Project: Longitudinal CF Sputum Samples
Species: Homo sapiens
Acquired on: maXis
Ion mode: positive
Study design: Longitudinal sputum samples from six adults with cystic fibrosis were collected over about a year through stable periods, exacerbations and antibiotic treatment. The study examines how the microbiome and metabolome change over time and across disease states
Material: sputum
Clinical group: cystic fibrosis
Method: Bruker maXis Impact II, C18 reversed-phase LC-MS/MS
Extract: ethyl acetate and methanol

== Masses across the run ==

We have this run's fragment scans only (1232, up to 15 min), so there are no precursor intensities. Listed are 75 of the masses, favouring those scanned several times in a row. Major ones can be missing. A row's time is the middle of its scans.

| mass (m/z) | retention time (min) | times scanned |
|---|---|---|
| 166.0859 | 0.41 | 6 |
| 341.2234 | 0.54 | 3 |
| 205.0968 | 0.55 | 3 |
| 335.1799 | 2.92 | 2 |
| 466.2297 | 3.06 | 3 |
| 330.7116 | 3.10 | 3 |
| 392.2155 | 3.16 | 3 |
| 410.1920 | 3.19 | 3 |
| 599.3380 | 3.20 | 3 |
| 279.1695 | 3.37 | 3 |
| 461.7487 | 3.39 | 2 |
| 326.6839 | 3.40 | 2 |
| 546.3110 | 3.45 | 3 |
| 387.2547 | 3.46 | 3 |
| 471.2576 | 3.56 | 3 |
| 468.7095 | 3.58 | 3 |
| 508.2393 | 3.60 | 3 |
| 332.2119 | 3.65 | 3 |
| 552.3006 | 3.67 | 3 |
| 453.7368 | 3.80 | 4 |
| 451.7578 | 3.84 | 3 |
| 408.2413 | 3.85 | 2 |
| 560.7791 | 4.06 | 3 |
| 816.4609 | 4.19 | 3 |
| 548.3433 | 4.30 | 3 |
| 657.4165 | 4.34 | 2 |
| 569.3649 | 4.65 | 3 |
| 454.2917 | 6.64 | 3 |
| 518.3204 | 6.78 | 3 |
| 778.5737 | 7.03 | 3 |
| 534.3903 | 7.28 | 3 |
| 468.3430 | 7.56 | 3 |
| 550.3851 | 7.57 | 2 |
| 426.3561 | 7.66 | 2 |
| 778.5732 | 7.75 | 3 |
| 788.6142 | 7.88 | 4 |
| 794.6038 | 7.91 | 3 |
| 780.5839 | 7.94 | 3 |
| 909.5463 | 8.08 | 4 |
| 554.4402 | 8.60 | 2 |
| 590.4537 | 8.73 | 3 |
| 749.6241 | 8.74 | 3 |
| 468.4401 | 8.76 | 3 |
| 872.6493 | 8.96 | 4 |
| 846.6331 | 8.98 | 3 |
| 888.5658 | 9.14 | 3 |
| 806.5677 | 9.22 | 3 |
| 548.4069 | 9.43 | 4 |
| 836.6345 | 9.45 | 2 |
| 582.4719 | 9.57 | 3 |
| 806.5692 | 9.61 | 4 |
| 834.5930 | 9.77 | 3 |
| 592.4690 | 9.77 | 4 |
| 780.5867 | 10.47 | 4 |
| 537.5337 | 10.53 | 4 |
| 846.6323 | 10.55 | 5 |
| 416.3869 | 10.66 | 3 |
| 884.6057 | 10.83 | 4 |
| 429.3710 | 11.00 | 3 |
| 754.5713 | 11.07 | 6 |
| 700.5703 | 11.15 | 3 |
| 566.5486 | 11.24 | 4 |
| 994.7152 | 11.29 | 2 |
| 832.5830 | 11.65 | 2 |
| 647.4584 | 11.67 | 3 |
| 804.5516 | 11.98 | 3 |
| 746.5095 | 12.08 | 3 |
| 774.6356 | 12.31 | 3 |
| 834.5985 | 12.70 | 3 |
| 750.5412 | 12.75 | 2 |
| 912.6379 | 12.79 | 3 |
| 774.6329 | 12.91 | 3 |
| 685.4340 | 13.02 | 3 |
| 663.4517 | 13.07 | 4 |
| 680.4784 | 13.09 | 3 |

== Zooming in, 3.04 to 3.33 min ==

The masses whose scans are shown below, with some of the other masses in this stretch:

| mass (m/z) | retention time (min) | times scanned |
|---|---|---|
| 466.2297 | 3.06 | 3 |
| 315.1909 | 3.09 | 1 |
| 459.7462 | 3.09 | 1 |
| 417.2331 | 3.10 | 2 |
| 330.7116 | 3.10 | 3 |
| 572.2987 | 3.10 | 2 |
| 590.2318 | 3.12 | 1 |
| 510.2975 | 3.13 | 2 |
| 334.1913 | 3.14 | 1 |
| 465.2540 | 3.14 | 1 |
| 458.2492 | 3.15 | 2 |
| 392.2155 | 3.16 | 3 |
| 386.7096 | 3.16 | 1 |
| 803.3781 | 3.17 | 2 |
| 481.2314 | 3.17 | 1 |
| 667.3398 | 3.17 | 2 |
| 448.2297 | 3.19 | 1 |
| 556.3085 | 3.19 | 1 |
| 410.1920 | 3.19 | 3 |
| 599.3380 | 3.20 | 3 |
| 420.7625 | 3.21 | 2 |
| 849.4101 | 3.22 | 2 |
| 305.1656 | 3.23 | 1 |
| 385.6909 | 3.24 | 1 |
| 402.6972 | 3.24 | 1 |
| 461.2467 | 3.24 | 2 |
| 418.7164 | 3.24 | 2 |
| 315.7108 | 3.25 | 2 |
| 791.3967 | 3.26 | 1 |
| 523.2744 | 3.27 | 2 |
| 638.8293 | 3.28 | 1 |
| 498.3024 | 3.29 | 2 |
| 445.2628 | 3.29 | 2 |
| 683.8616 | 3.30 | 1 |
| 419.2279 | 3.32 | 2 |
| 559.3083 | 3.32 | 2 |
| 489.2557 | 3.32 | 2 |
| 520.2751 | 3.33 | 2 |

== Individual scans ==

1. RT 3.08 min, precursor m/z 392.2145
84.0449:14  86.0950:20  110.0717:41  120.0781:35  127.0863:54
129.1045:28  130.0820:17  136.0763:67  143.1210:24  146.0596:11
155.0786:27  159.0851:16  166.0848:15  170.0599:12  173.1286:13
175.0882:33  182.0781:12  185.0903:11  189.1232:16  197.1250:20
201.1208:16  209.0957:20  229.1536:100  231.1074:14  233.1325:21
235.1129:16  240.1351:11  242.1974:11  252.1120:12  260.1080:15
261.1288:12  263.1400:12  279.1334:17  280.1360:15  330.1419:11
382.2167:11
Best ion formula, uncertain: C20H30N3O5+. A better scan would help confirm this.
Structure candidates for C20H29N3O5 [M+H]+, most likely first: Tyr-Pro-Ile, CCC(C)C(NC(=O)C1CCCN1C(=O)C(N)Cc1ccc(O)cc1)C(=O)O, p=0.16 | Tyr-Leu-Pro, CC(C)CC(NC(=O)C(N)Cc1ccc(O)cc1)C(=O)N1CCCC1C(=O)O, p=0.06 | Tyr-Pro-Leu, CC(C)CC(NC(=O)C1CCCN1C(=O)C(N)Cc1ccc(O)cc1)C(=O)O, p=0.05 | Leu-Tyr-Pro, CC(C)CC(N)C(=O)NC(Cc1ccc(O)cc1)C(=O)N1CCCC1C(=O)O, p=0.04 | Tyr-Ile-Pro, CCC(C)C(NC(=O)C(N)Cc1ccc(O)cc1)C(=O)N1CCCC1C(=O)O, p=0.03 | something else, p=0.66

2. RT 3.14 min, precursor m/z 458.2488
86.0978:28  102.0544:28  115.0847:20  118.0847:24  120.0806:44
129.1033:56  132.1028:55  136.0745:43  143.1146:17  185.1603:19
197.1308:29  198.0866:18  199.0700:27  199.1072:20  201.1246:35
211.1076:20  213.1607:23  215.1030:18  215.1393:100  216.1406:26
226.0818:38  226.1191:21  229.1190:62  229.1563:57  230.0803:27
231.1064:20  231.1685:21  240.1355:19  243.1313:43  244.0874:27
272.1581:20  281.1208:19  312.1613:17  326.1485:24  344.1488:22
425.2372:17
Fragments with one fitting formula: 120.0806 C8H10N+, 102.0544 C4H8NO2+. Commonly read as 120.0806 (phenylalanine immonium), though other structures fit.

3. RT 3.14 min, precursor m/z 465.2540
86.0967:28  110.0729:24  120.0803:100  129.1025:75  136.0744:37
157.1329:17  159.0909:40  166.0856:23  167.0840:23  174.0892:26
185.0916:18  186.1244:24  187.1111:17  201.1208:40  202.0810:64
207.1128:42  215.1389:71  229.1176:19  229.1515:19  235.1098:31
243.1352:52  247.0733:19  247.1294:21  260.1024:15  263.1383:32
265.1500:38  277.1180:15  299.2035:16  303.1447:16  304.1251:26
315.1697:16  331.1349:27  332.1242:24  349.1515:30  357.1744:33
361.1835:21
Fragments with one fitting formula: 159.0909 C10H11N2+, 129.1025 C6H13N2O+, 120.0803 C8H10N+, 86.0967 C5H12N+. Commonly read as 159.0909 (tryptophan immonium), 120.0803 (phenylalanine immonium), 86.0967 (leucine or isoleucine immonium), though other structures fit.

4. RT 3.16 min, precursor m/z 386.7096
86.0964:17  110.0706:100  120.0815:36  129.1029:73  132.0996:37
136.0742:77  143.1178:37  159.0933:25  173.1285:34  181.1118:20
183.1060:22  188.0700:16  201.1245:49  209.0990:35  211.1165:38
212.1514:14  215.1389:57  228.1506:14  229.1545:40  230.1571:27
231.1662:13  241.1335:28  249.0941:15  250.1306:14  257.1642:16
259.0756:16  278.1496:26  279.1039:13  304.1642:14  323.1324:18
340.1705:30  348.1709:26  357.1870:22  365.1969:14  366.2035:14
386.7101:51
Fragments with one fitting formula: 143.1178 C7H15N2O+, 110.0706 C5H8N3+, 86.0964 C5H12N+. Commonly read as 110.0706 (histidine immonium), 86.0964 (leucine or isoleucine immonium), though other structures fit.

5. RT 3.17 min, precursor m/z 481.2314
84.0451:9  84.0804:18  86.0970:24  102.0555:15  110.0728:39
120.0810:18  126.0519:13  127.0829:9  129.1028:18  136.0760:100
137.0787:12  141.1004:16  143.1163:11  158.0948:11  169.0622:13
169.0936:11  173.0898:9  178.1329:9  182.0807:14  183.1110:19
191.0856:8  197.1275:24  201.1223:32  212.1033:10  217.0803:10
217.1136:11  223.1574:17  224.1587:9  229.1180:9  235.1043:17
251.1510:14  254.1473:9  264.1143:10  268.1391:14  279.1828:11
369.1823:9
Best ion formula, uncertain: C22H33N4O8+. A better scan would help confirm this.
Structure candidates for C22H32N4O8 [M+H]+, most likely first: CC(C)CC(NC(=O)C(N)CC(=O)O)C(=O)NC(Cc1ccc(O)cc1)C(=O)NC(C)C(=O)O (in silico), p=0.06 | CCC(C)C(NC(=O)C(N)CC(=O)O)C(=O)NC(Cc1ccc(O)cc1)C(=O)NC(C)C(=O)O (in silico), p=0.04 | something else, p=0.90

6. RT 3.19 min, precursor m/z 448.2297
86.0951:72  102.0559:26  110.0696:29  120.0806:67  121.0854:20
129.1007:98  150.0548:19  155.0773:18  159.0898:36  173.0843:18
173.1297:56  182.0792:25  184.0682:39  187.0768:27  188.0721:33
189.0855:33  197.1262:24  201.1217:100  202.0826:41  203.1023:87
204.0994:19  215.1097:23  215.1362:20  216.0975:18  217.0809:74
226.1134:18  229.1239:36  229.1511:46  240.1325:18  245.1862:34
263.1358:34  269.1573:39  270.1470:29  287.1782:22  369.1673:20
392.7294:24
Fragments with one fitting formula: 120.0806 C8H10N+. Commonly read as 120.0806 (phenylalanine immonium), though other structures fit.

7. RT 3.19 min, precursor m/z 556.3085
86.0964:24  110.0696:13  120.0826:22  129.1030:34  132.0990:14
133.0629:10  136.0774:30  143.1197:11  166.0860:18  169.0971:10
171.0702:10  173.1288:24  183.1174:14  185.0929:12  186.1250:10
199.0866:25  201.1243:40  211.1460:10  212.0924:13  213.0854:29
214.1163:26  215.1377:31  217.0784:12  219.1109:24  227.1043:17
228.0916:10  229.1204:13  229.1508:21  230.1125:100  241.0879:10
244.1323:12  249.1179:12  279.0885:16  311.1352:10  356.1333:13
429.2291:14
Fragments with one fitting formula: 86.0964 C5H12N+. Commonly read as 86.0964 (leucine or isoleucine immonium), though other structures fit.

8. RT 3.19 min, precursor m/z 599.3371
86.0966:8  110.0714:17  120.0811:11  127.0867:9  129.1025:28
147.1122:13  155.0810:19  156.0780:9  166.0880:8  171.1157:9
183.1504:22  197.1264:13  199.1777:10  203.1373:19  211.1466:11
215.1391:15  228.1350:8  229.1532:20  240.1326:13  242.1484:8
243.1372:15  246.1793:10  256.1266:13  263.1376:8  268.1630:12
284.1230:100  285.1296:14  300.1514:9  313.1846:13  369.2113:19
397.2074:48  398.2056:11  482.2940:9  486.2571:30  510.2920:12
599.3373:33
Ion C27H47N6O9+, likely [M+H]+ of C27H46N6O9; structure open.

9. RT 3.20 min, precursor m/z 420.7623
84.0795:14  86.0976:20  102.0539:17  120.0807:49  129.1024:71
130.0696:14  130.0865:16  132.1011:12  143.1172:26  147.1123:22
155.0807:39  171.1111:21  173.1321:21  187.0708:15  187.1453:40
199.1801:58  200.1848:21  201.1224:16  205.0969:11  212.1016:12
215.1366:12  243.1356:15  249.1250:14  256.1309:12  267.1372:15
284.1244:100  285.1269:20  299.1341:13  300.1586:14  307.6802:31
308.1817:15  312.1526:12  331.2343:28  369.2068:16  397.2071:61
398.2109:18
Fragments with one fitting formula: 173.1321 C13H17+, 147.1123 C6H15N2O2+, 129.1024 C6H13N2O+, 120.0807 C8H10N+, 102.0539 C4H8NO2+. Commonly read as 120.0807 (phenylalanine immonium), though other structures fit.

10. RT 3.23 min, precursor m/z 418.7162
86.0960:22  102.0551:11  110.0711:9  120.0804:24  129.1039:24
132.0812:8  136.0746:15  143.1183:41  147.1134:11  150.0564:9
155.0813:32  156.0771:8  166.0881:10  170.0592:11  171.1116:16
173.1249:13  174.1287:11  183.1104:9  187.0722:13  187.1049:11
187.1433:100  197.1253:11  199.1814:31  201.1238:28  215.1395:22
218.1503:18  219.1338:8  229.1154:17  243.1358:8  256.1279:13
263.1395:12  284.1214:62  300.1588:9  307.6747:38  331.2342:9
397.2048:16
Fragments with one fitting formula: 143.1183 C7H15N2O+, 132.0812 C9H10N+, 120.0804 C8H10N+, 102.0551 C4H8NO2+, 86.0960 C5H12N+. Commonly read as 120.0804 (phenylalanine immonium), 86.0960 (leucine or isoleucine immonium), though other structures fit.

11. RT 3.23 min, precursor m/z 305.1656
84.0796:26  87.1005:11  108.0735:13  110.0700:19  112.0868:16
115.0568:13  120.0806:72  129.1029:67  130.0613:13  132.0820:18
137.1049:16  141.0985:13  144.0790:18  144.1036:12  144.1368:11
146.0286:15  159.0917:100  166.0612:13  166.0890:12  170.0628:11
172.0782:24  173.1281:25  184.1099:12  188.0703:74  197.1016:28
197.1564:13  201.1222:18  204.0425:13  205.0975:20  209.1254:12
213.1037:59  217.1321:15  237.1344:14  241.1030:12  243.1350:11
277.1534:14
Fragments with one fitting formula: 129.1029 C6H13N2O+, 120.0806 C8H10N+, 84.0796 C5H10N+. Commonly read as 120.0806 (phenylalanine immonium), 84.0796 (lysine or pipecolate immonium), though other structures fit.

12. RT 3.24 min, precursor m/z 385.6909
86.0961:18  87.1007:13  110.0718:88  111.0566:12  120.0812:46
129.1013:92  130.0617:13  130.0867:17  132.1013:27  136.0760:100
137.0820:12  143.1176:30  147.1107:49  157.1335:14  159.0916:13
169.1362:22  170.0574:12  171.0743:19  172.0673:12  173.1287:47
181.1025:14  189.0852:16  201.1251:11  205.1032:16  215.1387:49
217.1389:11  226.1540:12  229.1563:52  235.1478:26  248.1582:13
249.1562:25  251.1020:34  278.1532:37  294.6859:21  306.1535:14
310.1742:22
Fragments with one fitting formula: 143.1176 C7H15N2O+, 136.0760 C8H10NO+, 130.0867 C6H12NO2+, 120.0812 C8H10N+, 86.0961 C5H12N+. Commonly read as 136.0760 (tyrosine immonium), 120.0812 (phenylalanine immonium), 86.0961 (leucine or isoleucine immonium), though other structures fit.

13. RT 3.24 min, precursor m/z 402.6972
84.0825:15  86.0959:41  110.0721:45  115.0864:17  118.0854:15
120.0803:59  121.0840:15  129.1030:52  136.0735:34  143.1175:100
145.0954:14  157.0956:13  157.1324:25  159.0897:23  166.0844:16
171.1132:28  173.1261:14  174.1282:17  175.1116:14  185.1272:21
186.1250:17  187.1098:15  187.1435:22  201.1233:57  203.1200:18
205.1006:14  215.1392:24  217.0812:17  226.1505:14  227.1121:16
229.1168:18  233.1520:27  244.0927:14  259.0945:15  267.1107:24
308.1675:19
Fragments with one fitting formula: 174.1282 C12H16N+, 120.0803 C8H10N+, 118.0854 C5H12NO2+, 115.0864 C5H11N2O+, 86.0959 C5H12N+. Commonly read as 120.0803 (phenylalanine immonium), 86.0959 (leucine or isoleucine immonium), though other structures fit.

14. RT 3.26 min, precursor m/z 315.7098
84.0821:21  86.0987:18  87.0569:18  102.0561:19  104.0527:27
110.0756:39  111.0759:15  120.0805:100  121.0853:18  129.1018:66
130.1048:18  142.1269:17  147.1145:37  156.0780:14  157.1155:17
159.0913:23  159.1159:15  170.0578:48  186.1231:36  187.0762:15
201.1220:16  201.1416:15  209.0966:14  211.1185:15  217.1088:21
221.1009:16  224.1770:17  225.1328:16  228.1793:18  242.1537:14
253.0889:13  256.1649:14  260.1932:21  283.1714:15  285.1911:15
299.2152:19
Unassigned.

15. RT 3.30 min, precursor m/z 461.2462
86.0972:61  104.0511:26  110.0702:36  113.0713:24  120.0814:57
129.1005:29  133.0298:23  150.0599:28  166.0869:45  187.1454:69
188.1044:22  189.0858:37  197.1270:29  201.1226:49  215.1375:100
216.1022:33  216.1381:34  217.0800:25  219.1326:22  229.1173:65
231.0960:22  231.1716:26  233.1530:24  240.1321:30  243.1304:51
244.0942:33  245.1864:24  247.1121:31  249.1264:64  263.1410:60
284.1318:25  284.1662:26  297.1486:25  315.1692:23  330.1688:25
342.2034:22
Fragments with one fitting formula: 120.0814 C8H10N+, 113.0713 C5H9N2O+, 110.0702 C5H8N3+. Commonly read as 120.0814 (phenylalanine immonium), 110.0702 (histidine immonium), though other structures fit.

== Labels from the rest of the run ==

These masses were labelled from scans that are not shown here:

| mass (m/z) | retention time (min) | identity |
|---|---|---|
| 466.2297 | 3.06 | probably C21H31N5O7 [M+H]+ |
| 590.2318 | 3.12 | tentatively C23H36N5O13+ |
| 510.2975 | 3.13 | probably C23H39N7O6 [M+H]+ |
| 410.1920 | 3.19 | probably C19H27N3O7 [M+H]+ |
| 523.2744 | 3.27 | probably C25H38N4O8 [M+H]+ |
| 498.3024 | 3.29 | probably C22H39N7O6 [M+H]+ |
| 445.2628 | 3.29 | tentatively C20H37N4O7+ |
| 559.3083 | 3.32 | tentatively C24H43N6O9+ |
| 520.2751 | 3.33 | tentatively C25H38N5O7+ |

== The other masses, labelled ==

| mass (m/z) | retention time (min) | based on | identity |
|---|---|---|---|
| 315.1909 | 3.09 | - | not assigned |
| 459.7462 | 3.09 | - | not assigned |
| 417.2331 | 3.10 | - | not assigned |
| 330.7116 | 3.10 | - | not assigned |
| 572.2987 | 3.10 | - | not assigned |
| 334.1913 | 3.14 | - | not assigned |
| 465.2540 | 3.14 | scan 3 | not assigned |
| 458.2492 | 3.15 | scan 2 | not assigned |
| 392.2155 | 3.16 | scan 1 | tentatively C20H30N3O5+ |
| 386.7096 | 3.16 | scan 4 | not assigned |
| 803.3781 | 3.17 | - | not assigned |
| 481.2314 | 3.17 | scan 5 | tentatively C22H33N4O8+ |
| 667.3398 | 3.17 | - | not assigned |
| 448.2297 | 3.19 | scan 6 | not assigned |
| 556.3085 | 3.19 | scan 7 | not assigned |
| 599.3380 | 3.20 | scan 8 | probably C27H46N6O9 [M+H]+ |
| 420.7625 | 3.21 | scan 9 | not assigned |
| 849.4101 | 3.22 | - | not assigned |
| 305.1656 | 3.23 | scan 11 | not assigned |
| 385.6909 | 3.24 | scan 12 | not assigned |
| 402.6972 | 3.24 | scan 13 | not assigned |
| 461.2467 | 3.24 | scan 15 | not assigned |
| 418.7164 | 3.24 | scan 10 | not assigned |
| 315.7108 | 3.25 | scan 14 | not assigned |
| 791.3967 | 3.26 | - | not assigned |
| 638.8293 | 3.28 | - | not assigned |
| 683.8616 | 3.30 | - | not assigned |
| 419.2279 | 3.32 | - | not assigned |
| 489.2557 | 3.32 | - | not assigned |